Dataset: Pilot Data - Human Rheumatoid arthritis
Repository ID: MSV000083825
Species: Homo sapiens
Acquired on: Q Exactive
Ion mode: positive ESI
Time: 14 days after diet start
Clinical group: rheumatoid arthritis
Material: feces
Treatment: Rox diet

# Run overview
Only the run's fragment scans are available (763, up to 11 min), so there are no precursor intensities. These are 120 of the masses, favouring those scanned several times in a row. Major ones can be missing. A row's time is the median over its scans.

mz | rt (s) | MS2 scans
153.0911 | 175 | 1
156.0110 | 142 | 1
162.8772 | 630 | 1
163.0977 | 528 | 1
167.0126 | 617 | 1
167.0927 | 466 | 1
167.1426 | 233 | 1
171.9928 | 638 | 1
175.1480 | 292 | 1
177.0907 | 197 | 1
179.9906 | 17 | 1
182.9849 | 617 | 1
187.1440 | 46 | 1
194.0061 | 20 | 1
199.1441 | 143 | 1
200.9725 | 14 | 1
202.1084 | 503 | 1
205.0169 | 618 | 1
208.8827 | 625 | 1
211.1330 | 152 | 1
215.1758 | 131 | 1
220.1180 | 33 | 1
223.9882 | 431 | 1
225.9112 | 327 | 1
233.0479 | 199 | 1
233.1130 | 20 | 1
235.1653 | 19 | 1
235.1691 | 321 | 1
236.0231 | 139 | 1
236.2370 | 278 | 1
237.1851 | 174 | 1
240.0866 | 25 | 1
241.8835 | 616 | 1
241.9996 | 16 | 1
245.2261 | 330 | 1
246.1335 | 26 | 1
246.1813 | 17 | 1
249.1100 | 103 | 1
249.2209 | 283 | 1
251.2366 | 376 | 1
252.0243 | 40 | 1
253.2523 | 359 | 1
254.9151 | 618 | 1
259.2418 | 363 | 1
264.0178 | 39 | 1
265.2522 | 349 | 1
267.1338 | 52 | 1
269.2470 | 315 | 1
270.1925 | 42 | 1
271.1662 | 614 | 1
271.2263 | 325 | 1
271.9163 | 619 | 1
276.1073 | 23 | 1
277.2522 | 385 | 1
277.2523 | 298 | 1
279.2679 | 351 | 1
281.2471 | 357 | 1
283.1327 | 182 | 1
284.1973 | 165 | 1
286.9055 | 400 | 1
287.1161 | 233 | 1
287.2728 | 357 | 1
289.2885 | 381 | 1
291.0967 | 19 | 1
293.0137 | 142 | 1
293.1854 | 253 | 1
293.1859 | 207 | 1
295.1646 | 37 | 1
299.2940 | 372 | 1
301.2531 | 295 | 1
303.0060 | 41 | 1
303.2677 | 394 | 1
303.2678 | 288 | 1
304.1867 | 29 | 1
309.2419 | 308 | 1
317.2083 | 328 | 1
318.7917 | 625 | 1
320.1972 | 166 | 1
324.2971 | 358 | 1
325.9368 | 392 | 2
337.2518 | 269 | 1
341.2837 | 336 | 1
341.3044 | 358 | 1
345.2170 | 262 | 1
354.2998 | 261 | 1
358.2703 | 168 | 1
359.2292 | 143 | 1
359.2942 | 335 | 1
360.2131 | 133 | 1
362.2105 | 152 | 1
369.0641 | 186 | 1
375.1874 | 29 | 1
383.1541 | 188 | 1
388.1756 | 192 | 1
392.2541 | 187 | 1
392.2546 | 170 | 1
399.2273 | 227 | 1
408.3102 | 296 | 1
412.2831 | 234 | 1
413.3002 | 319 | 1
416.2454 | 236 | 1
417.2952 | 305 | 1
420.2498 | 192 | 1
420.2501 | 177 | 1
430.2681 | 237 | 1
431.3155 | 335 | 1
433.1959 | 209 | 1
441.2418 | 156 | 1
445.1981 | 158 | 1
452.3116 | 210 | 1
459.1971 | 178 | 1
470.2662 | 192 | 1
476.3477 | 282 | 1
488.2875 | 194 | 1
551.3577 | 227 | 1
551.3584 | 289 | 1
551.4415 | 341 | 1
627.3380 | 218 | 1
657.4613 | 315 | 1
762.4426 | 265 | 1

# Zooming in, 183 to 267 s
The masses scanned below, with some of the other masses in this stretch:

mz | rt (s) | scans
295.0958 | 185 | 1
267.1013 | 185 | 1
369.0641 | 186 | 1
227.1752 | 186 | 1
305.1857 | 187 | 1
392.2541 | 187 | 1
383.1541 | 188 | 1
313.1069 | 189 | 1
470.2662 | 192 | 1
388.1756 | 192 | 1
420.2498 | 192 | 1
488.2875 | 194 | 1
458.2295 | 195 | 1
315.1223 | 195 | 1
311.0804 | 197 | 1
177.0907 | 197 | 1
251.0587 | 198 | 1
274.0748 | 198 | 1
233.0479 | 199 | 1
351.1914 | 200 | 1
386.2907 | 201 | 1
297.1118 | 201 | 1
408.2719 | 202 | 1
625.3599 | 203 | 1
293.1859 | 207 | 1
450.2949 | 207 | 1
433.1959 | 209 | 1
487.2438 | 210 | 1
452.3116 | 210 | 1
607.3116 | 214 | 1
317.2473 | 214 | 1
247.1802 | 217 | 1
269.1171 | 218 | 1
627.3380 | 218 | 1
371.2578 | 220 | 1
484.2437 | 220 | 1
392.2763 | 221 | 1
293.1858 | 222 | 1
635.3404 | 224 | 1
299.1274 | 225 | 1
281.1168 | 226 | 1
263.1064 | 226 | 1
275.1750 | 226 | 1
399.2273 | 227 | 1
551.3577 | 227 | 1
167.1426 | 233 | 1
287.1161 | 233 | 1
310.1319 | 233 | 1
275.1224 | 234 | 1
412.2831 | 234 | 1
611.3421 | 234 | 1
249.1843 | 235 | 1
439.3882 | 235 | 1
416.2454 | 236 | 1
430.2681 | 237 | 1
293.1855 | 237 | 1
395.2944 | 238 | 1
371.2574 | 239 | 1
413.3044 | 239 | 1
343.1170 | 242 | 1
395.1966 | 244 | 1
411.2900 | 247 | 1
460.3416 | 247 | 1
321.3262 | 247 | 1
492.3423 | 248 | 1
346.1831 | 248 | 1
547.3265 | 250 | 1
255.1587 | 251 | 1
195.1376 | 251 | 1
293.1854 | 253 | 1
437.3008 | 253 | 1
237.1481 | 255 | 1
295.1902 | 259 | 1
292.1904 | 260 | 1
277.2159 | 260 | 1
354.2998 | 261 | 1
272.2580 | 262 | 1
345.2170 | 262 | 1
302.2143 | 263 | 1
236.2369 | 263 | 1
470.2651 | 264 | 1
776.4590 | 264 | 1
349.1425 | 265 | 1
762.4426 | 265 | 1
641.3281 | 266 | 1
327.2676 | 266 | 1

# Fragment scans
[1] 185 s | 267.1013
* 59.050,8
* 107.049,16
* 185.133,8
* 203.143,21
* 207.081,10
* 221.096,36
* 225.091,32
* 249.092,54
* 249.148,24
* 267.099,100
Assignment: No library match. Tentative formulas, best first: C17H15O3+ 0.96. Assuming C17H15O3+: fragments: 249.092 C17H13O2+, 225.091 C15H13O2+, 221.096 C16H13O+. Precursor loses H2O to 249.092, C2H2O to 225.091, CH2O2 to 221.096, C2H4O2 to 207.081.

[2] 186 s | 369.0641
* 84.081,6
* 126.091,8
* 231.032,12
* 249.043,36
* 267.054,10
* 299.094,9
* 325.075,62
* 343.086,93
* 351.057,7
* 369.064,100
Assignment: Likely metal adduct ion. (p = 0.73)

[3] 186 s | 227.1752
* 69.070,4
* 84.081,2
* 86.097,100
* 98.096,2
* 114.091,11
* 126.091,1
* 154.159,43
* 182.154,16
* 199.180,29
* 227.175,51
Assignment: Assigned product ions: 154.159 C10H20N+, 86.097 C5H12N+. [M+H]+ of C12H22N2O2; a weak lead is Cyclo(L-leucyl-leucyl), CC(C)CC1NC(=O)C(CC(C)C)NC1=O or something close to it. (p = 0.51) Likely class: Carboxylic acids and derivatives.

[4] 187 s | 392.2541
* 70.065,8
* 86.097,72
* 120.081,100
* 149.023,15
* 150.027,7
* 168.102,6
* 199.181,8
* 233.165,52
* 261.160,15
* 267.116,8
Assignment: C21H34N3O4+; most likely C21H33N3O4 as [M+H]+. No structure assigned. (p = 0.97).
Possible structures for C21H33N3O4 [M+H]+ (probability):
  9% Ile-Phe-Ile, CCC(C)C(N)C(=O)NC(Cc1ccccc1)C(=O)NC(C(=O)O)C(C)CC
  7% Leu-Phe-Ile, CCC(C)C(NC(=O)C(Cc1ccccc1)NC(=O)C(N)CC(C)C)C(=O)O
  5% Leu-Phe-Leu, CC(C)CC(N)C(=O)NC(Cc1ccccc1)C(=O)NC(CC(C)C)C(=O)O
  3% Ile-Phe-Leu, CCC(C)C(N)C(=O)NC(Cc1ccccc1)C(=O)NC(CC(C)C)C(=O)O
  76% other

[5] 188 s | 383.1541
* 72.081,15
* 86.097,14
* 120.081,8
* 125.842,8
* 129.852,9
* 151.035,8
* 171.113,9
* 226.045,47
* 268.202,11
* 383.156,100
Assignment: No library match. Formula: undetermined. By mass alone: 171.113 C8H15N2O2+, 120.081 C8H10N+, 86.097 C5H12N+, 72.081 C4H10N+. Commonly read as 120.081 (phenylalanine immonium), 86.097 (leucine or isoleucine immonium), though other structures fit.

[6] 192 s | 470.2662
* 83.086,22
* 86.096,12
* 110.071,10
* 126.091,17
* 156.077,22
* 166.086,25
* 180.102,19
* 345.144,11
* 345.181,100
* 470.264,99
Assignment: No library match. Formula: undetermined. By mass alone: 156.077 C6H10N3O2+, 126.091 C7H12NO+, 110.071 C5H8N3+, 86.096 C5H12N+, 83.086 C6H11+.

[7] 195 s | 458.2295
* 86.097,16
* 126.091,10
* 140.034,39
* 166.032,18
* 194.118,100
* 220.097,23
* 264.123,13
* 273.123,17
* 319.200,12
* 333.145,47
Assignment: Fragments: 333.145 C17H21N2O5+, 273.123 C15H17N2O3+, 220.097 C12H14NO3+, 194.118 C11H16NO2+, 140.034 C6H6NO3+, 86.097 C5H12N+. Tentative composition C24H32N3O6+. (p = 0.58)

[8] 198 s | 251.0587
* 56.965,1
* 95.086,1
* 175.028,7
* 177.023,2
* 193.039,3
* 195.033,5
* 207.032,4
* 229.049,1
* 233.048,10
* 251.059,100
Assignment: Probably not a sample metabolite as such: calcium adduct ion, CaC12H14NONa+. (p = 0.75)

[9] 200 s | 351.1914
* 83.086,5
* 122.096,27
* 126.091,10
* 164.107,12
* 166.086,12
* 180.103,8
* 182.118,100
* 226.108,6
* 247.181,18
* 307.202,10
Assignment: Tentative composition C18H27N2O5+. (p = 0.83)

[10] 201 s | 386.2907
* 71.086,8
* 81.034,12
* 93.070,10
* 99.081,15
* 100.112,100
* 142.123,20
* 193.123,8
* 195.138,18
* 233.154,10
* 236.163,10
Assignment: Tentative composition C21H40NO5+. (p = 0.53)

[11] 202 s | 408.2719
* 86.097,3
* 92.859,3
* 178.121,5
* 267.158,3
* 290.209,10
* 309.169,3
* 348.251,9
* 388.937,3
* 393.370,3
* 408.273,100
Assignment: Tentative composition C21H39NNaO5+. (p = 0.86).
Possible structures for C21H39NO5 [M+Na]+ (probability):
  12% diethyl 2-acetamido-2-dodecylpropanedioate, CCCCCCCCCCCCC(NC(C)=O)(C(=O)OCC)C(=O)OCC
  3% ethyl 7-[4-acetyloxynonyl(formyl)amino]heptanoate, CCCCCC(CCCN(C=O)CCCCCCC(=O)OCC)OC(C)=O
  85% other

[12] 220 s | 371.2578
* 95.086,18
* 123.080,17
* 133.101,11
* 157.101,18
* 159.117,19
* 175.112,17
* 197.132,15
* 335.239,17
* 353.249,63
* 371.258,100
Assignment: The ion is C24H35O3+. (p = 0.97). Likely class: Steroids and steroid derivatives.
Possible structures (probability):
  9% 3-Oxo-5beta-chola-7,9(11)-dien-24-oic Acid, CC(CCC(=O)O)C1CCC2C3=CCC4CC(=O)CCC4(C)C3=CCC21C as [M+H]+
  9% 3,6-Diketocholanic acid, CC(CCC(=O)O)C1CCC2C3CC(=O)C4CC(=O)CCC4(C)C3CCC12C as [M+H-H2O]+
  6% CC(CCC(=O)O)C1CCC2C3C(=O)C(O)C4CC(O)CCC4(C)C3CCC12C as [M+H-2H2O]+
  4% 7alpha-hydroxy-3-oxochol-4-en-24-oate, CC(CCC(=O)O)C1CCC2C3C(O)CC4=CC(=O)CCC4(C)C3CCC12C as [M+H-H2O]+
  72% other

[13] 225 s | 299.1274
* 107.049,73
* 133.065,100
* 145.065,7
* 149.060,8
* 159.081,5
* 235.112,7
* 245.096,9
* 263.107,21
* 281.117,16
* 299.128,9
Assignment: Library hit: Enterolactone; C18H18O4; [M+H]+; O=C1OCC(Cc2cccc(O)c2)C1Cc1cccc(O)c1.

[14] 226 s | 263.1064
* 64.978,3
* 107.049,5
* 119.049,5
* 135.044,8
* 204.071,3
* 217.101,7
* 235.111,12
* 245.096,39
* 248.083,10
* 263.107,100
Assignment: Elutes with scan 13, and the two masses fit one molecule, C18H18O4, as [M+H]+ there and [M+H-2H2O]+ here. The ion is then C18H15O2+.

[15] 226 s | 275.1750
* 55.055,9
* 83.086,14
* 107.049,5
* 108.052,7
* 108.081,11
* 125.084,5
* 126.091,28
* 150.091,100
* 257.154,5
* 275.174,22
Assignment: Fragment formulas: 150.091 C9H12NO+, 126.091 C7H12NO+. C16H23N2O2+; most likely C16H22N2O2 as [M+H]+. No structure assigned. (p = 0.71)

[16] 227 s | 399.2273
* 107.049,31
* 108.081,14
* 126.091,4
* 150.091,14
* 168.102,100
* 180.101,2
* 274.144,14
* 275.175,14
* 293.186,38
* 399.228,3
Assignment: C23H31N2O4+; most likely C23H30N2O4 as [M+H]+. No structure assigned. (p = 0.85)

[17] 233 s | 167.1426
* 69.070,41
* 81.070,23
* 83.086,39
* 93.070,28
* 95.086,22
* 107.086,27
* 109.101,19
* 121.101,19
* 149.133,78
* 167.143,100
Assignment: Assigned ions: 149.133 C11H17+, 69.070 C5H9+. Level 3: related to the [M+H-H2O]+ ion of Citronellic acid, CC(C)=CCCC(C)CC(=O)O, with +CH2 (+14.0157 Da). That gives C11H19O+. Probably one more CH2 (methylated form or homolog); the site is not known.

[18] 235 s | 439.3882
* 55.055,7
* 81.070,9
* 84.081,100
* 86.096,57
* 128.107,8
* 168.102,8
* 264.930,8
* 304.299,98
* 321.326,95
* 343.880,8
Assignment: C26H51N2O3+; most likely C26H50N2O3 as [M+H]+. No structure assigned. (p = 0.75)

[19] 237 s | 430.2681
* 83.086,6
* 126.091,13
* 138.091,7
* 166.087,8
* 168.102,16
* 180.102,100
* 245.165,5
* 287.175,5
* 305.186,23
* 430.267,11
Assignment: Assigned ions: 305.186 C17H25N2O3+, 180.102 C10H14NO2+. The ion is C24H36N3O4+. (p = 0.96)

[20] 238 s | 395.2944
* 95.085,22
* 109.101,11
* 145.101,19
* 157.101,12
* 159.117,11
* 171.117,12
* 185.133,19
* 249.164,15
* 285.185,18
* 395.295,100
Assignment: Tentative composition C27H39O2+. (p = 0.69)

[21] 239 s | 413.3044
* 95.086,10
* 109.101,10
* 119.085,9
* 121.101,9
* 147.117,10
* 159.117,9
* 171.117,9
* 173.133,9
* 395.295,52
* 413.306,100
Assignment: Level 3: related to the [M+H-2H2O]+ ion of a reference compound, CC(CCC(=O)O)C1CCC2C3C(O)C(C)C4CC(O)CCC4(C)C3CC(O)C12C, with +C2H2 (+26.0157 Da). That gives C27H41O3+. The scaffold is a hypothesis.

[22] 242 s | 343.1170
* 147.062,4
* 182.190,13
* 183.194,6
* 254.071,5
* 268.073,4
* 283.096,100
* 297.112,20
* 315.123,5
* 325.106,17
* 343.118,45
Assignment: The ion is C19H19O6+. (p = 1.00)

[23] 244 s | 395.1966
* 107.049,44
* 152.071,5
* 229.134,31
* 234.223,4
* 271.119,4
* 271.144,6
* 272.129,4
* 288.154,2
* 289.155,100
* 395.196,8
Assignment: C23H27N2O4+; most likely C23H26N2O4 as [M+H]+. No structure assigned. (p = 0.96)

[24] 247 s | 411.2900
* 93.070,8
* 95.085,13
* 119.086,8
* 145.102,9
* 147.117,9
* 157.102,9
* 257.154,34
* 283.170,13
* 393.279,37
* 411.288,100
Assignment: The ion is C27H39O3+. (p = 0.95)

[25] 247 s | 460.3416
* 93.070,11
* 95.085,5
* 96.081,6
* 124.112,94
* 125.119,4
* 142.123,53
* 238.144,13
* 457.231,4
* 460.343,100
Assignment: The ion is C28H46NO4+. (p = 0.98)

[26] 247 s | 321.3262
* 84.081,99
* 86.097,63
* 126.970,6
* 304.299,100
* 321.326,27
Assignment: Fragments: 304.299 C21H38N+, 84.081 C5H10N+. The ion is C21H41N2+. (p = 0.99)

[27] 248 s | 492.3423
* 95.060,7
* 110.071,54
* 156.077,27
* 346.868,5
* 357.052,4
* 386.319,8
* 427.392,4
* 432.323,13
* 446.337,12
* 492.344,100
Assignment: Fragments: 446.337 C26H44N3O3+, 156.077 C6H10N3O2+, 110.071 C5H8N3+, 95.060 C5H7N2+. The ion is C27H46N3O5+. (p = 0.99) Likely class: Carboxylic acids and derivatives.

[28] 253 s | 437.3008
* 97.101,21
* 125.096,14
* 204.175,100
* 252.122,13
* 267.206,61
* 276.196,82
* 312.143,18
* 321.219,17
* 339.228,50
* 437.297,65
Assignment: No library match. Tentative formulas, best first: C24H41N2O5+ 0.53. By mass alone: 125.096 C8H13O+, 97.101 C7H13+.

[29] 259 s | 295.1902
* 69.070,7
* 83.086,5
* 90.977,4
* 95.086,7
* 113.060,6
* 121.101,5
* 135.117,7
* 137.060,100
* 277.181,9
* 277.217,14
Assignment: Peaks explained: 137.060 C8H9O2+, 95.086 C7H11+. [M+H]+ of C17H26O4; a weak lead is (4-hydroxy-3-methoxyphenyl)methyl nonanoate, CCCCCCCCC(=O)OCc1ccc(O)c(OC)c1 or something close to it. (p = 0.50) Likely class: Phenols.

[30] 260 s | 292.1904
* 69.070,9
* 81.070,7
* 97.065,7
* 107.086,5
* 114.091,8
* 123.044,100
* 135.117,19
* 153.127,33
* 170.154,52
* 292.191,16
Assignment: Tentatively N-[(3,4-dihydroxyphenyl)methyl]-8-methylnon-6-enamide, CC(C)C=CCCCCC(=O)NCc1ccc(O)c(O)c1 (C17H25NO3, [M+H]+). (p = 0.61).
Possible structures for C17H25NO3 [M+H]+ (probability):
  61% N-[(3,4-dihydroxyphenyl)methyl]-8-methylnon-6-enamide, CC(C)C=CCCCCC(=O)NCc1ccc(O)c(O)c1
  39% other

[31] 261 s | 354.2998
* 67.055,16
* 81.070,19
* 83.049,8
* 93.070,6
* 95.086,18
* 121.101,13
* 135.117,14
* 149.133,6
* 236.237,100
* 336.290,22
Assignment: C21H40NO3+; most likely C21H39NO3 as [M+H]+. No structure assigned. (p = 0.90)

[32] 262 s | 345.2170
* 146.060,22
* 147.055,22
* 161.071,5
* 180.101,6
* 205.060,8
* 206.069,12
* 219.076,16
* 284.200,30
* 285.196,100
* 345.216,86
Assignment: C20H29N2O3+; most likely C20H28N2O3 as [M+H]+. No structure assigned. (p = 0.84)

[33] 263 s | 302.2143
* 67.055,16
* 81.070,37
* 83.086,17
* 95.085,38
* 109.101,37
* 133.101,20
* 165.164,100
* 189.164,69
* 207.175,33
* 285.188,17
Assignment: Assigned ions: 189.164 C14H21+, 165.164 C12H21+. Tentative composition C16H32NO2S+. (p = 0.81)

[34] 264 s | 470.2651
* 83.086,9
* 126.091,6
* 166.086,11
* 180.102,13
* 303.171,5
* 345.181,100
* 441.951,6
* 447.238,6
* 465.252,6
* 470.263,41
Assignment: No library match. Tentative formulas, best first: C26H36N3O5+ 0.16. By mass alone: 126.091 C7H12NO+, 83.086 C6H11+.

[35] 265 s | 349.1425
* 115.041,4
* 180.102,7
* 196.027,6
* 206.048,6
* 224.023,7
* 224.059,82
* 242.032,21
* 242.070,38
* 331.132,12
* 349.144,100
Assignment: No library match. Tentative formulas, best first: C14H25N2O6S+ 0.68. If right, neutral C14H24N2O6S, [M+H]+. Assuming C14H25N2O6S+: assigned product ions: 331.132 C14H23N2O5S+, 242.070 C7H16NO6S+, 224.059 C7H14NO5S+. Precursor loses H2O to 331.132.

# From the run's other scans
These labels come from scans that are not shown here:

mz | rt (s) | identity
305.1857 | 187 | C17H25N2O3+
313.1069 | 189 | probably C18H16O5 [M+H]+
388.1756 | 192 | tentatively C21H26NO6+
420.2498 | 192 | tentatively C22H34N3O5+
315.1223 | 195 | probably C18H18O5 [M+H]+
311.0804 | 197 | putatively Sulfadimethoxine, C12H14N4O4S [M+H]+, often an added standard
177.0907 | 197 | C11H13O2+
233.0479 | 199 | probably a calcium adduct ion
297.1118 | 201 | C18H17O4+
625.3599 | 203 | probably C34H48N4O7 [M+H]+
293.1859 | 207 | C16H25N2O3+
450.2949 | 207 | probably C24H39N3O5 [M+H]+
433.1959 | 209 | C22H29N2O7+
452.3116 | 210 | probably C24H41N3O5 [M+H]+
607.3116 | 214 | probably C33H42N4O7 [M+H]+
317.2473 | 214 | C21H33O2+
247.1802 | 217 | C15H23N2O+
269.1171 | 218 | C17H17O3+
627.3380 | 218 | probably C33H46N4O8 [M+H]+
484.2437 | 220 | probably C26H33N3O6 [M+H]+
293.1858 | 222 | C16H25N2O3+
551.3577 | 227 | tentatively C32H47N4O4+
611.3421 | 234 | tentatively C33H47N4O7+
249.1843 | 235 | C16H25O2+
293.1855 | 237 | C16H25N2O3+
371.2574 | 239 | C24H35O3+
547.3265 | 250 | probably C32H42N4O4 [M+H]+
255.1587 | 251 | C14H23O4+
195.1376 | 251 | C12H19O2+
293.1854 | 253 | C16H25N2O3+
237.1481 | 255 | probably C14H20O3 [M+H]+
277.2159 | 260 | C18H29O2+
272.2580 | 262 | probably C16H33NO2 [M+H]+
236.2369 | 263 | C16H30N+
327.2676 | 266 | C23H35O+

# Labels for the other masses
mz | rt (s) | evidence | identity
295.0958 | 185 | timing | probably [M+H-H2O]+ of the molecule that gives 313.1069 (C18H16O5)
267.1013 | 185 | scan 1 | unknown
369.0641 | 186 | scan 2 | probably a metal adduct ion
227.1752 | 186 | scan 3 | tentatively Cyclo(L-leucyl-leucyl) or an isomer, C12H22N2O2 [M+H]+
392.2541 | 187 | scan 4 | probably C21H33N3O4 [M+H]+
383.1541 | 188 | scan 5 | unknown
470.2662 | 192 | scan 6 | unknown
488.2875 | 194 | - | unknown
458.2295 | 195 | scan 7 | tentatively C24H32N3O6+
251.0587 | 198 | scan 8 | probably a calcium adduct ion
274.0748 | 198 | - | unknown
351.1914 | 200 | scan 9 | tentatively C18H27N2O5+
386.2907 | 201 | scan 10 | tentatively C21H40NO5+
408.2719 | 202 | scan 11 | tentatively C21H39NNaO5+
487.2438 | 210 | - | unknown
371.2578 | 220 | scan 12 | C24H35O3+
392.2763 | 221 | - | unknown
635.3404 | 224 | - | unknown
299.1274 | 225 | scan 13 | putatively Enterolactone, C18H18O4 [M+H]+
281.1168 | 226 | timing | probably [M+H-H2O]+ of the molecule that gives 299.1274 (putatively Enterolactone)
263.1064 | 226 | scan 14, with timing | probably [M+H-2H2O]+ of the molecule that gives 299.1274 (putatively Enterolactone)
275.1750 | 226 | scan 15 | probably C16H22N2O2 [M+H]+
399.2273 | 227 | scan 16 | probably C23H30N2O4 [M+H]+
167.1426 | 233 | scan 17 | C11H19O+
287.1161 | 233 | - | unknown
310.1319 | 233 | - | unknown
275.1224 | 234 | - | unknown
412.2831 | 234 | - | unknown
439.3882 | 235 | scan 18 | probably C26H50N2O3 [M+H]+
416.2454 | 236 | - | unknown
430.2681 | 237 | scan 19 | C24H36N3O4+
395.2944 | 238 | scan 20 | tentatively C27H39O2+
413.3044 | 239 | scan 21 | C27H41O3+
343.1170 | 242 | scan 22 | C19H19O6+
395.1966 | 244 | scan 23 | probably C23H26N2O4 [M+H]+
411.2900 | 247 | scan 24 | C27H39O3+
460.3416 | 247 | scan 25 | C28H46NO4+
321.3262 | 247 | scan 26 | C21H41N2+
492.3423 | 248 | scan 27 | C27H46N3O5+
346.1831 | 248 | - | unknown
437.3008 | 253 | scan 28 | unknown
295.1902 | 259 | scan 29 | tentatively (4-hydroxy-3-methoxyphenyl)methyl nonanoate or an isomer, C17H26O4 [M+H]+
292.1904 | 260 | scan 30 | tentatively N-[(3,4-dihydroxyphenyl)methyl]-8-methylnon-6-enamide, C17H25NO3 [M+H]+
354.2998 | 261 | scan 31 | probably C21H39NO3 [M+H]+
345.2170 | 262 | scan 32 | probably C20H28N2O3 [M+H]+
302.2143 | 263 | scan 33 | tentatively C16H32NO2S+
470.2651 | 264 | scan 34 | unknown
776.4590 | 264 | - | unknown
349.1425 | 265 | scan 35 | unknown
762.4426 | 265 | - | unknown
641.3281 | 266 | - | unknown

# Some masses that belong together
- At 189 s, 2 masses probably come from one molecule, C18H16O5: 313.1069 [M+H]+ and 295.0958 [M+H-H2O]+.
- At 225 s, 3 masses probably come from one molecule, putatively Enterolactone (C18H18O4): 299.1274 [M+H]+, 281.1168 [M+H-H2O]+ and 263.1064 [M+H-2H2O]+.